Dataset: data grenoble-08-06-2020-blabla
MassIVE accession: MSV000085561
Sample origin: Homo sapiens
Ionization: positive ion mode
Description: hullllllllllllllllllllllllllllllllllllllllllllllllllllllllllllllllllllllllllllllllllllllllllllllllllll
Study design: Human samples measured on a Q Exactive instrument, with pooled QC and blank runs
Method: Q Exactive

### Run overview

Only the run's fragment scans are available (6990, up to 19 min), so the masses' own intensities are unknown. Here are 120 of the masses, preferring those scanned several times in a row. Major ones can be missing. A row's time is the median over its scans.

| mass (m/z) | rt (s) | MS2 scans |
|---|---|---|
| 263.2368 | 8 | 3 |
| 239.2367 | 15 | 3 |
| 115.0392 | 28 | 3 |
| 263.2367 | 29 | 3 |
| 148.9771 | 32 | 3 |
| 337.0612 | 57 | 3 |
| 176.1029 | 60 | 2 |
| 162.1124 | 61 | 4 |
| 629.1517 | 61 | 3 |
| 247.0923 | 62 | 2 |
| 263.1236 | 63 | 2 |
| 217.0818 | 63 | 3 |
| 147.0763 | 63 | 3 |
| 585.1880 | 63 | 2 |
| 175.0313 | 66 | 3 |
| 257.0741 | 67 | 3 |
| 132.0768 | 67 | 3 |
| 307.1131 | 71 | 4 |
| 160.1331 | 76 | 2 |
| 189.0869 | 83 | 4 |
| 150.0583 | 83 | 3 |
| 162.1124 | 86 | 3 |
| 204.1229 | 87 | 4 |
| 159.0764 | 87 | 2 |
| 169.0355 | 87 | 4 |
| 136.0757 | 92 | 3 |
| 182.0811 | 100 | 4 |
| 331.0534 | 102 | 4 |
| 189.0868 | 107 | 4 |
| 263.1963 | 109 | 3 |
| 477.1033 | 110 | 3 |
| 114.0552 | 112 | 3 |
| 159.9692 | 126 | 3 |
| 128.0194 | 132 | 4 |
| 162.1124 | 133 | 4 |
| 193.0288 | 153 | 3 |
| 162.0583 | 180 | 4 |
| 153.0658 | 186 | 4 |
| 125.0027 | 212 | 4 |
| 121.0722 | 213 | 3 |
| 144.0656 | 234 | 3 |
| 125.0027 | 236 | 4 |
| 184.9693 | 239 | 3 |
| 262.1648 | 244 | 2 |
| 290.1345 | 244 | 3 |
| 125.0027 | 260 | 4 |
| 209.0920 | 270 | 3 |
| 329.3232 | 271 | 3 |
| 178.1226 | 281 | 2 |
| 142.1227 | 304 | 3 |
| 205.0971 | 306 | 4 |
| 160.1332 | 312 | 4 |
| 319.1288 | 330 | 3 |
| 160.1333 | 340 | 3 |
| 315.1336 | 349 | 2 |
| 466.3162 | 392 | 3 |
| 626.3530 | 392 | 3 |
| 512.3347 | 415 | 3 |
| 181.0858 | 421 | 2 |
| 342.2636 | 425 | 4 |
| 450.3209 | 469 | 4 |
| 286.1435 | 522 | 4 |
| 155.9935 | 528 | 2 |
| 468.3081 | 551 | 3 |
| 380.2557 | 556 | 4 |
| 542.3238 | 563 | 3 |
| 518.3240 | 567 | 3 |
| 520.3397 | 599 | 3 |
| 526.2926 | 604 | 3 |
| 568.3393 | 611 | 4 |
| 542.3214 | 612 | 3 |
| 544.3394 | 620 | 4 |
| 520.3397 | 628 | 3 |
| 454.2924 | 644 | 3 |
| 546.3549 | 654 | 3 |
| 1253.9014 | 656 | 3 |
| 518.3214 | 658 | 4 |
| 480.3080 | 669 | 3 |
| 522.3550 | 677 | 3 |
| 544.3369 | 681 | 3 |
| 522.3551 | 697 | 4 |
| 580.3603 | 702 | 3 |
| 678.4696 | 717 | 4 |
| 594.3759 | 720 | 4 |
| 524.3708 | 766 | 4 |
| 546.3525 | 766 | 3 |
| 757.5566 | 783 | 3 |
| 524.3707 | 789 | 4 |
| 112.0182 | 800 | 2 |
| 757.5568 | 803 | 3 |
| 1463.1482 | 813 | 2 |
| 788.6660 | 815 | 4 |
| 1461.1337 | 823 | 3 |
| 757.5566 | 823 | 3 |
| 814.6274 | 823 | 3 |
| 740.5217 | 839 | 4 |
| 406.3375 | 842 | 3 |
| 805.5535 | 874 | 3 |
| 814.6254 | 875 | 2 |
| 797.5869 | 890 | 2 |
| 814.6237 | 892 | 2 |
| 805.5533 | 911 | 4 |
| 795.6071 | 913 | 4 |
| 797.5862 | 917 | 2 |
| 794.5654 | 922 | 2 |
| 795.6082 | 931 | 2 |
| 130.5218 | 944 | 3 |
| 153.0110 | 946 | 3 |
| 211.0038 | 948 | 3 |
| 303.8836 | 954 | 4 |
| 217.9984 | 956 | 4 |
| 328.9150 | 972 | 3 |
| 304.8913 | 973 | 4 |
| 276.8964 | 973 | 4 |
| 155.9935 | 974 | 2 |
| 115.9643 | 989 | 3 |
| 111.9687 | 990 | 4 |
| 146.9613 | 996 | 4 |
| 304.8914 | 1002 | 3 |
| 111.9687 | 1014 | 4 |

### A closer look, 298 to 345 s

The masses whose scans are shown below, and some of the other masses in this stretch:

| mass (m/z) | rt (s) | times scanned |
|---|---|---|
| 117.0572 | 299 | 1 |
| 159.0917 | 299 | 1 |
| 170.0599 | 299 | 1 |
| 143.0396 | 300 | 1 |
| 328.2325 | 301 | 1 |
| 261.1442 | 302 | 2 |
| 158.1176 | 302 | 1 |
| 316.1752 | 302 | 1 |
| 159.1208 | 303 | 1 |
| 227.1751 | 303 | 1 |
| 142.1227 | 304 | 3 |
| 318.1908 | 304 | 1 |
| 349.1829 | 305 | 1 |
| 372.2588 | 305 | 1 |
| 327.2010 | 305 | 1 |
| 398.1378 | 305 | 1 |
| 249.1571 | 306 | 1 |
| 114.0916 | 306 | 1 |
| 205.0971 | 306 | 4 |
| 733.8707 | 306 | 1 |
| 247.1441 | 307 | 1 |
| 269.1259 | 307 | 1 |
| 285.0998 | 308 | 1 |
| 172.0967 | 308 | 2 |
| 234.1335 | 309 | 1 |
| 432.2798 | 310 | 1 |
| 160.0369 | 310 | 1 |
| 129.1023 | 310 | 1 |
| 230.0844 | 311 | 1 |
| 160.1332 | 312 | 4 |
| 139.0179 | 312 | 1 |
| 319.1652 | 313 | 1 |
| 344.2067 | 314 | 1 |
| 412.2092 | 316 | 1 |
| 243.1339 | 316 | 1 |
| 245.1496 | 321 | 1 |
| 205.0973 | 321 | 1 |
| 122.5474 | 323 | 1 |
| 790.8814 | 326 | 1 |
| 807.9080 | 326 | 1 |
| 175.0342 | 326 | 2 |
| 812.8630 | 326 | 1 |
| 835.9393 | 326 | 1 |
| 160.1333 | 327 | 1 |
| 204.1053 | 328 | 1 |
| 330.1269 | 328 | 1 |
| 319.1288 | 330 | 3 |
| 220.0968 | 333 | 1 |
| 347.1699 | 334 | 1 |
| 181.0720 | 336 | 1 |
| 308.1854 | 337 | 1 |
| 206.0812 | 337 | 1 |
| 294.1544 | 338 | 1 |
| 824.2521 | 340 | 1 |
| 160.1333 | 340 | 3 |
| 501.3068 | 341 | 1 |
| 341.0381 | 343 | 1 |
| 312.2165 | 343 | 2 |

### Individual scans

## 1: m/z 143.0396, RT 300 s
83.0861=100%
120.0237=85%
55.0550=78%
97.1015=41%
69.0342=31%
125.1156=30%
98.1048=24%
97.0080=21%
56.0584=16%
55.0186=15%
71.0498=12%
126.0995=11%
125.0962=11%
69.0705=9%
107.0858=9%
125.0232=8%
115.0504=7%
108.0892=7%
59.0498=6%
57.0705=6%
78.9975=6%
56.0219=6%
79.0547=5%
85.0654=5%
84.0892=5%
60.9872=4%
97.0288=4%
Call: Low-mass fragments fit 71.0498 C4H7O+, 69.0705 C5H9+, 69.0342 C4H5O+.

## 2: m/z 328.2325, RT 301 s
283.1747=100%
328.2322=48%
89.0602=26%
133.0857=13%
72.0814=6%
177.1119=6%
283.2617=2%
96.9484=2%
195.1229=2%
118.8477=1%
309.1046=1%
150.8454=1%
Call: Ion formula probably C14H34NO7+.

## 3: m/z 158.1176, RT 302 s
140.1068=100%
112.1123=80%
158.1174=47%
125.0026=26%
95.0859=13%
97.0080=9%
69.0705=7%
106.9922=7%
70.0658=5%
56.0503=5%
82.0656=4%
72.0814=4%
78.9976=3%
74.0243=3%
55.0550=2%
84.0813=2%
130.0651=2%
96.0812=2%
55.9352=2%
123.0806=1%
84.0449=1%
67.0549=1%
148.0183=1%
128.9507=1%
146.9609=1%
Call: Ion C8H16NO2+, likely [M+H]+ of C8H15NO2; structure open. Confidence 0.85.
Chance of each structure for C8H15NO2 [M+H]+: 1-[(2S)-2-hydroxypropyl]piperidin-2-one, CC(O)CN1CCCCC1=O 25%; other 75%
Peak assignments: 158.1174 precursor; 140.1068 C8H14NO+; 112.1123 C7H14N+; 95.0859 C7H11+; 82.0656 C5H8N+; 70.0658 C4H8N+; 69.0705 C5H9+; 56.0503 C3H6N+

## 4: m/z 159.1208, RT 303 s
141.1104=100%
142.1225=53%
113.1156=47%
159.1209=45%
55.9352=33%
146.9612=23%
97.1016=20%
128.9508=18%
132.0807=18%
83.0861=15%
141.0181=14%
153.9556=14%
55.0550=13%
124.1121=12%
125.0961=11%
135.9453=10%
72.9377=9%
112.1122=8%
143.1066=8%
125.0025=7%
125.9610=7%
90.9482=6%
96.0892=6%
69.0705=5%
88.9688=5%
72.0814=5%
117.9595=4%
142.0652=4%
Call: Composition C8H16NO2+; not identified further. The selected precursor is its M+1 isotope peak.

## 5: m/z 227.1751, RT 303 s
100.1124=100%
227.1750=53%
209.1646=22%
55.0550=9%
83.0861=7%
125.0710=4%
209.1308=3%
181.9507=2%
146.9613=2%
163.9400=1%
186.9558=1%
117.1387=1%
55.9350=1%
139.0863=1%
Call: [M+H]+ of C12H22N2O2; best candidate, uncertain: 1,8-diazacyclotetradecane-2,7-dione, O=C1CCCCC(=O)NCCCCCCN1. Confidence 0.63.
Chance of each structure for C12H22N2O2 [M+H]+: 1,8-diazacyclotetradecane-2,7-dione, O=C1CCCCC(=O)NCCCCCCN1 63%; other 37%
Peak assignments: 227.1750 precursor; 209.1646 C12H21N2O+; 100.1124 C6H14N+; 83.0861 C6H11+; 55.0550 C4H7+

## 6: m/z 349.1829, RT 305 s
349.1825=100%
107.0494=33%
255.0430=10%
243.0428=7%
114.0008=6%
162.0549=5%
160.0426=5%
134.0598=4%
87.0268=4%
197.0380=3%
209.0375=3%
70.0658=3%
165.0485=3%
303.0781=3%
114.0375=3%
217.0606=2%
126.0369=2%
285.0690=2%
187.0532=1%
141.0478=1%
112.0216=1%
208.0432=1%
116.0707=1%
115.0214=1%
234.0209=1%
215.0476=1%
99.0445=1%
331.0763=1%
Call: Composition C14H30NaO8+; not identified further. Another ion of the same compound would help confirm this.

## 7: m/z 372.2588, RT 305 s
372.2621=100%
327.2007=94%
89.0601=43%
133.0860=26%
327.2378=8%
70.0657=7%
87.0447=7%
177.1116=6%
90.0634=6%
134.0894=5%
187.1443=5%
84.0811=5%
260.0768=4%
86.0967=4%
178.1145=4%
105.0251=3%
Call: Ion C16H38NO8+, likely [M+NH4]+ of C16H34O8; structure open.

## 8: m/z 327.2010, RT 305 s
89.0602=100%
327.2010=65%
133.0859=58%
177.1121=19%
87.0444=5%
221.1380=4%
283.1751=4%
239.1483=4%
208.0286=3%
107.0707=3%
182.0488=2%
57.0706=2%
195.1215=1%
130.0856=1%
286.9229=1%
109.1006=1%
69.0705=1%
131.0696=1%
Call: [M+H]+ of C14H30O8, probably heptaethylene glycol, OCCOCCOCCOCCOCCOCCOCCO. Confidence 0.85.
Chance of each structure for C14H30O8 [M+H]+: heptaethylene glycol, OCCOCCOCCOCCOCCOCCOCCO 85%; other 15%
Peak assignments: 327.2010 precursor; 177.1121 C8H17O4+ (*CCOCCOCCOCCO); 133.0859 C6H13O3+ (*CCOCCOCCO); 89.0602 C4H9O2+ (*CCOCCO); 87.0444 C4H7O2+

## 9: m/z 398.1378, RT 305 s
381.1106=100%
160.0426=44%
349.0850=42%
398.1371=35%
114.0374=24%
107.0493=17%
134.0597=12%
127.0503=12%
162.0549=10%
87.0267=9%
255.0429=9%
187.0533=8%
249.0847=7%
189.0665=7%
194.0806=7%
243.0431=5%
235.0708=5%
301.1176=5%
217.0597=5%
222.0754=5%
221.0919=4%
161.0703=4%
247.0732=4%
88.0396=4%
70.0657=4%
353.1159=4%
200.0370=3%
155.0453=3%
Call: Composition C17H24N3O6S+; not identified further.

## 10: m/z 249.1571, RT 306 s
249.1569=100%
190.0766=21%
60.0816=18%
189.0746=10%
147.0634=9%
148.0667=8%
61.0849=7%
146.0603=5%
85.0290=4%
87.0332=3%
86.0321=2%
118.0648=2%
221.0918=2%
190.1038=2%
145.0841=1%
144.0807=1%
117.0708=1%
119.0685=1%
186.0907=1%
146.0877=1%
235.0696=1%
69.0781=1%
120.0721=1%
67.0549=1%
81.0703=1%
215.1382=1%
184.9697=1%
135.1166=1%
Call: Elutes with scan 5, and the two masses fit one molecule, C12H22N2O2, as [M+H]+ there and [M+Na]+ here. That would make the ion C12H22N2NaO2+.

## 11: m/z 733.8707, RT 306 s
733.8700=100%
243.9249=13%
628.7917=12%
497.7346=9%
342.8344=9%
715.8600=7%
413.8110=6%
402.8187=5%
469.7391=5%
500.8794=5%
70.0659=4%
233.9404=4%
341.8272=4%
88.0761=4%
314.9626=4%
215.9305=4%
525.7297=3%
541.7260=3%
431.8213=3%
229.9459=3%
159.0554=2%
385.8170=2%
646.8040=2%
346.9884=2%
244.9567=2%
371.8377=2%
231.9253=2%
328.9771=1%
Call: Low-mass fragments fit 159.0554 C9H7N2O+, 88.0761 C4H10NO+.

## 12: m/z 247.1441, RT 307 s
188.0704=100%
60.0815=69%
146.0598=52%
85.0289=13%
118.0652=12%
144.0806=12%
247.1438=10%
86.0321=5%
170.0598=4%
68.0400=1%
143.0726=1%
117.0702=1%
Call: [M]+ of C14H19N2O2, probably Hypaphorine, C[N+](C)(C)C(Cc1c[nH]c2ccccc12)C(=O)O. Confidence 0.90. Class: Carboxylic acids and derivatives.
Chance of each structure for C14H19N2O2 [M]+: Hypaphorine, C[N+](C)(C)C(Cc1c[nH]c2ccccc12)C(=O)O 90%; other 10%
Peak assignments: 247.1438 precursor; 188.0704 C11H10NO2+ (*C(Cc1c[nH]c2ccccc12)C(=O)O); 170.0598 C11H8NO+; 146.0598 C9H8NO+; 144.0806 C10H10N+; 118.0652 C8H8N+ (*c1c[nH]c2ccccc12); 85.0289 C4H5O2+; 60.0815 C3H10N+ protonated trimethylamine

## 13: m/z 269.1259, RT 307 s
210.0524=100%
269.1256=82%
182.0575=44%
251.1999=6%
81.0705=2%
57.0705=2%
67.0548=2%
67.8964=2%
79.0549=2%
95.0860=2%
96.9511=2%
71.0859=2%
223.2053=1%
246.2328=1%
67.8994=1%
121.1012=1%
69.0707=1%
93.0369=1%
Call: [M+Na]+ of C14H18N2O2, probably Hypaphorine, C[N+](C)(C)C(Cc1c[nH]c2ccccc12)C(=O)O. Confidence 0.79.
Chance of each structure: Hypaphorine, C[N+](C)(C)C(Cc1c[nH]c2ccccc12)C(=O)O as [M+Na]+ 79%; 3-(1H-indol-3-yl)-2-(propylamino)propanoic acid, CCCNC(Cc1c[nH]c2ccccc12)C(=O)O as [M+Na]+ 7%; other 14%
Peak assignments: 269.1256 precursor; 210.0524 C11H9NNaO2+; 182.0575 C10H9NNaO+

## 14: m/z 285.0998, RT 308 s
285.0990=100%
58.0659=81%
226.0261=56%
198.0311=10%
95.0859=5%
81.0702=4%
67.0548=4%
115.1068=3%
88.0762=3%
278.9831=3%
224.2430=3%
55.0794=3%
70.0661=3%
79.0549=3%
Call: Comes out with scan 13, and the two masses fit one molecule, C14H18N2O2, as [M+Na]+ there and [M+K]+ here. Without that clue: Neutral losses: C3H9N to 226.0261. Low-mass fragments fit 95.0859 C7H11+, 81.0702 C6H9+.

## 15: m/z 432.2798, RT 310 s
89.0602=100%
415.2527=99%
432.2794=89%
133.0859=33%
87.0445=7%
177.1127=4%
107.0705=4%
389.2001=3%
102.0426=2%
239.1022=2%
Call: [M+NH4]+ of C18H38O10, probably Nonaethylene glycol, OCCOCCOCCOCCOCCOCCOCCOCCOCCO. Confidence 0.85. Class: Organooxygen compounds.
Chance of each structure for C18H38O10 [M+NH4]+: Nonaethylene glycol, OCCOCCOCCOCCOCCOCCOCCOCCOCCO 85%; other 15%
Peak assignments: 432.2794 precursor; 177.1127 C8H17O4+ (*CCOCCOCCOCCO); 133.0859 C6H13O3+ (*CCOCCOCCO); 89.0602 C4H9O2+ (*CCOCCO); 87.0445 C4H7O2+

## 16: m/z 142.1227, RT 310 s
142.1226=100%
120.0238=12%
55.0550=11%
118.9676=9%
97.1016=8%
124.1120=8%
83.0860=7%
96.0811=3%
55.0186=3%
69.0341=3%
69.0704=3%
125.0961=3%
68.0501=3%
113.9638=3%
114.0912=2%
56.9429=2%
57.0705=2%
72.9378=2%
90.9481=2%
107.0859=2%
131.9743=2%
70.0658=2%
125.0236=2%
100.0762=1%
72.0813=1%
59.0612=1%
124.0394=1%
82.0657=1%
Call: Composition C8H16NO+; not identified further. Confidence 0.99.
Peak assignments: 142.1226 precursor; 125.0961 C8H13O+; 124.1120 C8H14N+; 114.0912 C6H12NO+; 107.0859 C8H11+; 100.0762 C5H10NO+; 97.1016 C7H13+; 96.0811 C6H10N+; 83.0860 C6H11+; 82.0657 C5H8N+; 72.0813 C4H10N+; 70.0658 C4H8N+; 69.0704 C5H9+; 69.0341 C4H5O+; 68.0501 C4H6N+; 57.0705 C4H9+; 55.0550 C4H7+; 55.0186 C3H3O+

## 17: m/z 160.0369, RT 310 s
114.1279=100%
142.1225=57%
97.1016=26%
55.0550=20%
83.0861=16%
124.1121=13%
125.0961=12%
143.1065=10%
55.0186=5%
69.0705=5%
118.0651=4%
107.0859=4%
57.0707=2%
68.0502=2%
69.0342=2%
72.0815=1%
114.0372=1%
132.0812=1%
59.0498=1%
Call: No annotation.

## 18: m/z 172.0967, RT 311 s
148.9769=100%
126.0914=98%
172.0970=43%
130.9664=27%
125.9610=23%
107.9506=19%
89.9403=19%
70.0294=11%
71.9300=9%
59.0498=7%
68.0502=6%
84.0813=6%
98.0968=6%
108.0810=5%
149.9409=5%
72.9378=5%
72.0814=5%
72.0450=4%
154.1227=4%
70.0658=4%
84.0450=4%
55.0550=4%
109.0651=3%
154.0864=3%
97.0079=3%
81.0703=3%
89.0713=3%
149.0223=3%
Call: Composition C8H14NO3+; not identified further. Much of the strong signal is not assigned to this ion.

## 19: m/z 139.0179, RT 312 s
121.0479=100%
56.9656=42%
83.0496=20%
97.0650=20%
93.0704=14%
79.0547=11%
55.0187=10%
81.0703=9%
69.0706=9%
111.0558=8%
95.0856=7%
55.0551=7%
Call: Not annotated.

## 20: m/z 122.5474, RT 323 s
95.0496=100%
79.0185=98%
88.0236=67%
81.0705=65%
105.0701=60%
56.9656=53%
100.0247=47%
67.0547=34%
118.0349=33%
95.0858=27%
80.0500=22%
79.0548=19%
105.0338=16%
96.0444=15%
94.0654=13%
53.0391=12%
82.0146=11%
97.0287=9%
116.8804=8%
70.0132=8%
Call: No annotation.

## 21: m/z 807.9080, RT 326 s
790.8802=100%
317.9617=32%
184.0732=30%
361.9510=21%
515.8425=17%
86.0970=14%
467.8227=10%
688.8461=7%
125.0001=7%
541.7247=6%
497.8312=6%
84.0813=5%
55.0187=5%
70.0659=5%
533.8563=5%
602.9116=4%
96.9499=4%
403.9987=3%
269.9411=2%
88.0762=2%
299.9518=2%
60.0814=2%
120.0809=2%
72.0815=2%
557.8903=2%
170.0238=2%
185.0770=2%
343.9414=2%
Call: Low-mass fragments fit 86.0970 C5H12N+, 84.0813 C5H10N+.

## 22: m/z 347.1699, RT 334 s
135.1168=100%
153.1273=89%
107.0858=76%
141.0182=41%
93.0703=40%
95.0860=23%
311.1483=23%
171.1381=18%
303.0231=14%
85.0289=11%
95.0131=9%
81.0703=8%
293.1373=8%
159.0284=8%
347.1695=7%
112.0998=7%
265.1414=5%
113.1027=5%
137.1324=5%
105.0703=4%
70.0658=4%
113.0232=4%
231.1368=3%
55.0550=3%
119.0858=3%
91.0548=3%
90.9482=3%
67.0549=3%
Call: Ion C16H27O8+, likely [M+H]+ of C16H26O8; structure open. Confidence 0.84.
Peak assignments: 347.1695 precursor; 171.1381 C10H19O2+; 159.0284 C6H7O5+; 153.1273 C10H17O+; 141.0182 C6H5O4+; 137.1324 C10H17+; 135.1168 C10H15+; 107.0858 C8H11+; 105.0703 C8H9+; 95.0860 C7H11+; 95.0131 C5H3O2+; 93.0703 C7H9+; 85.0289 C4H5O2+; 81.0703 C6H9+

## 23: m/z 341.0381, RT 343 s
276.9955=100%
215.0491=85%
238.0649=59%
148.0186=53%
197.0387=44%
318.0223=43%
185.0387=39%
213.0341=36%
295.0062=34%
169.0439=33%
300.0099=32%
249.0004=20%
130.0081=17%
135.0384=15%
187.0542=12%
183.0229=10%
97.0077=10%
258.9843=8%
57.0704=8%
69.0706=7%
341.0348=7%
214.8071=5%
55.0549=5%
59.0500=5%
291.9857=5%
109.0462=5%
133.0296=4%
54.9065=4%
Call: Low-mass fragments fit 69.0706 C5H9+, 57.0704 C4H9+.

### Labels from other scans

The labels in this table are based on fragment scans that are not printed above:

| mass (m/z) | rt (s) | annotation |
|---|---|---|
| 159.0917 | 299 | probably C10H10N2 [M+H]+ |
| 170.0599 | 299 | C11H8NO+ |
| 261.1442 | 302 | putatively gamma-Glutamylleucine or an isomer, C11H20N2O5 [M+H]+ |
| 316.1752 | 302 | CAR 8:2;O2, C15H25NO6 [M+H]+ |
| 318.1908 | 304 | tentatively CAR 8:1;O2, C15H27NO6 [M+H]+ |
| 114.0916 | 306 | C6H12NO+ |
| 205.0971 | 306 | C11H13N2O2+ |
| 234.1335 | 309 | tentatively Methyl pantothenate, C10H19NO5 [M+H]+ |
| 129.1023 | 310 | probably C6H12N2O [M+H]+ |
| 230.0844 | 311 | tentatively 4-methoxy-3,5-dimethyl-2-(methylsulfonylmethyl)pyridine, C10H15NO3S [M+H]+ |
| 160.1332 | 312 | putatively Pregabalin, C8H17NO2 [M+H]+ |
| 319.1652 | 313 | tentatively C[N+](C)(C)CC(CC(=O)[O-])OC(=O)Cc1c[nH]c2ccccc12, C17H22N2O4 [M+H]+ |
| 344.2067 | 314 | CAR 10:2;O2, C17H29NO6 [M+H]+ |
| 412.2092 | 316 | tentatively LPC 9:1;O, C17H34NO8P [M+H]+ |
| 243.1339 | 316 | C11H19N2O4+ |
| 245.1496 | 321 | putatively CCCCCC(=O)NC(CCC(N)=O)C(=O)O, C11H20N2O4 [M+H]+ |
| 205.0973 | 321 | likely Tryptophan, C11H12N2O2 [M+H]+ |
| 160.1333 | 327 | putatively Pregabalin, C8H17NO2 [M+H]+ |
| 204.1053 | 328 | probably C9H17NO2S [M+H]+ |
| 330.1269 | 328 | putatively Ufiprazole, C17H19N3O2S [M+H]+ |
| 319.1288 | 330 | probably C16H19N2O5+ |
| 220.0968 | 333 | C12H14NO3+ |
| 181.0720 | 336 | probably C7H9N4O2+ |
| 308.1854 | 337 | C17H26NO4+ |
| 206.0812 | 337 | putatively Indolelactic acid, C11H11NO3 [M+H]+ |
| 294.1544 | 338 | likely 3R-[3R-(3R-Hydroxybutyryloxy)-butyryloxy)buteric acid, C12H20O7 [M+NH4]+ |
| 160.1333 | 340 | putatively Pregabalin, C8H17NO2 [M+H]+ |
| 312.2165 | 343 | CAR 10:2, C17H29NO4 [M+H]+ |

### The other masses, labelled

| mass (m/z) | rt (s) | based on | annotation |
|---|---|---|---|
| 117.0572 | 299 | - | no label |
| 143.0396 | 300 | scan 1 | no label |
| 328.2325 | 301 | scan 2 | tentatively C14H34NO7+ |
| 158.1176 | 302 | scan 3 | probably C8H15NO2 [M+H]+ |
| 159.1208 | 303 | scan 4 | perhaps an isotope peak of C8H16NO2+ |
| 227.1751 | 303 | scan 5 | tentatively 1,8-diazacyclotetradecane-2,7-dione, C12H22N2O2 [M+H]+, usually a lab contaminant |
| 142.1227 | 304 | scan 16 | C8H16NO+ |
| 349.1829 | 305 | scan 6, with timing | probably [M+Na]+ of the molecule that gives 327.2010 (likely heptaethylene glycol), usually a lab contaminant |
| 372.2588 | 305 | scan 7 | probably C16H34O8 [M+NH4]+ |
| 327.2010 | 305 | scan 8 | likely heptaethylene glycol, C14H30O8 [M+H]+, usually a lab contaminant |
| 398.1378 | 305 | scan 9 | probably C17H24N3O6S+ |
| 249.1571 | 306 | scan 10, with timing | probably [M+Na]+ of the molecule that gives 227.1751 (tentatively 1,8-diazacyclotetradecane-2,7-dione), usually a lab contaminant |
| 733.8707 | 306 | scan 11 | no label |
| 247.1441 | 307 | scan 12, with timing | likely Hypaphorine, C14H19N2O2 [M]+, though it may just be [M+H]+ of the molecule that gives 269.1259 (likely Hypaphorine) |
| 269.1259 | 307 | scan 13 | likely Hypaphorine, C14H18N2O2 [M+Na]+ |
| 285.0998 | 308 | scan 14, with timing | probably [M+K]+ of the molecule that gives 269.1259 (likely Hypaphorine) |
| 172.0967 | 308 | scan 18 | probably C8H14NO3+ (the spectrum may be mixed) |
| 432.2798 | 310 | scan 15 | likely Nonaethylene glycol, C18H38O10 [M+NH4]+, usually a lab contaminant |
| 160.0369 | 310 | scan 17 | no label |
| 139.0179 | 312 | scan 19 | no label |
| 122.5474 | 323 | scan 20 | no label |
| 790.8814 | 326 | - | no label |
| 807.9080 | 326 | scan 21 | no label |
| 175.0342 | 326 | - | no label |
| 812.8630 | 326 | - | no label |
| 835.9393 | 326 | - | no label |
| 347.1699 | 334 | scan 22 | probably C16H26O8 [M+H]+ |
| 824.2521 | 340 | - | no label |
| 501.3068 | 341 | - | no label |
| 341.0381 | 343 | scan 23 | no label |

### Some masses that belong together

- At 303 s, 2 masses probably come from one molecule, tentatively 1,8-diazacyclotetradecane-2,7-dione (C12H22N2O2), usually a lab contaminant: 227.1751 [M+H]+ and 249.1571 [M+Na]+.
- At 305 s, 2 masses probably come from one molecule, likely heptaethylene glycol (C14H30O8), usually a lab contaminant: 327.2010 [M+H]+ and 349.1829 [M+Na]+.
- At 307 s, 2 masses probably come from one molecule, likely Hypaphorine (C14H18N2O2): 269.1259 [M+Na]+ and 285.0998 [M+K]+.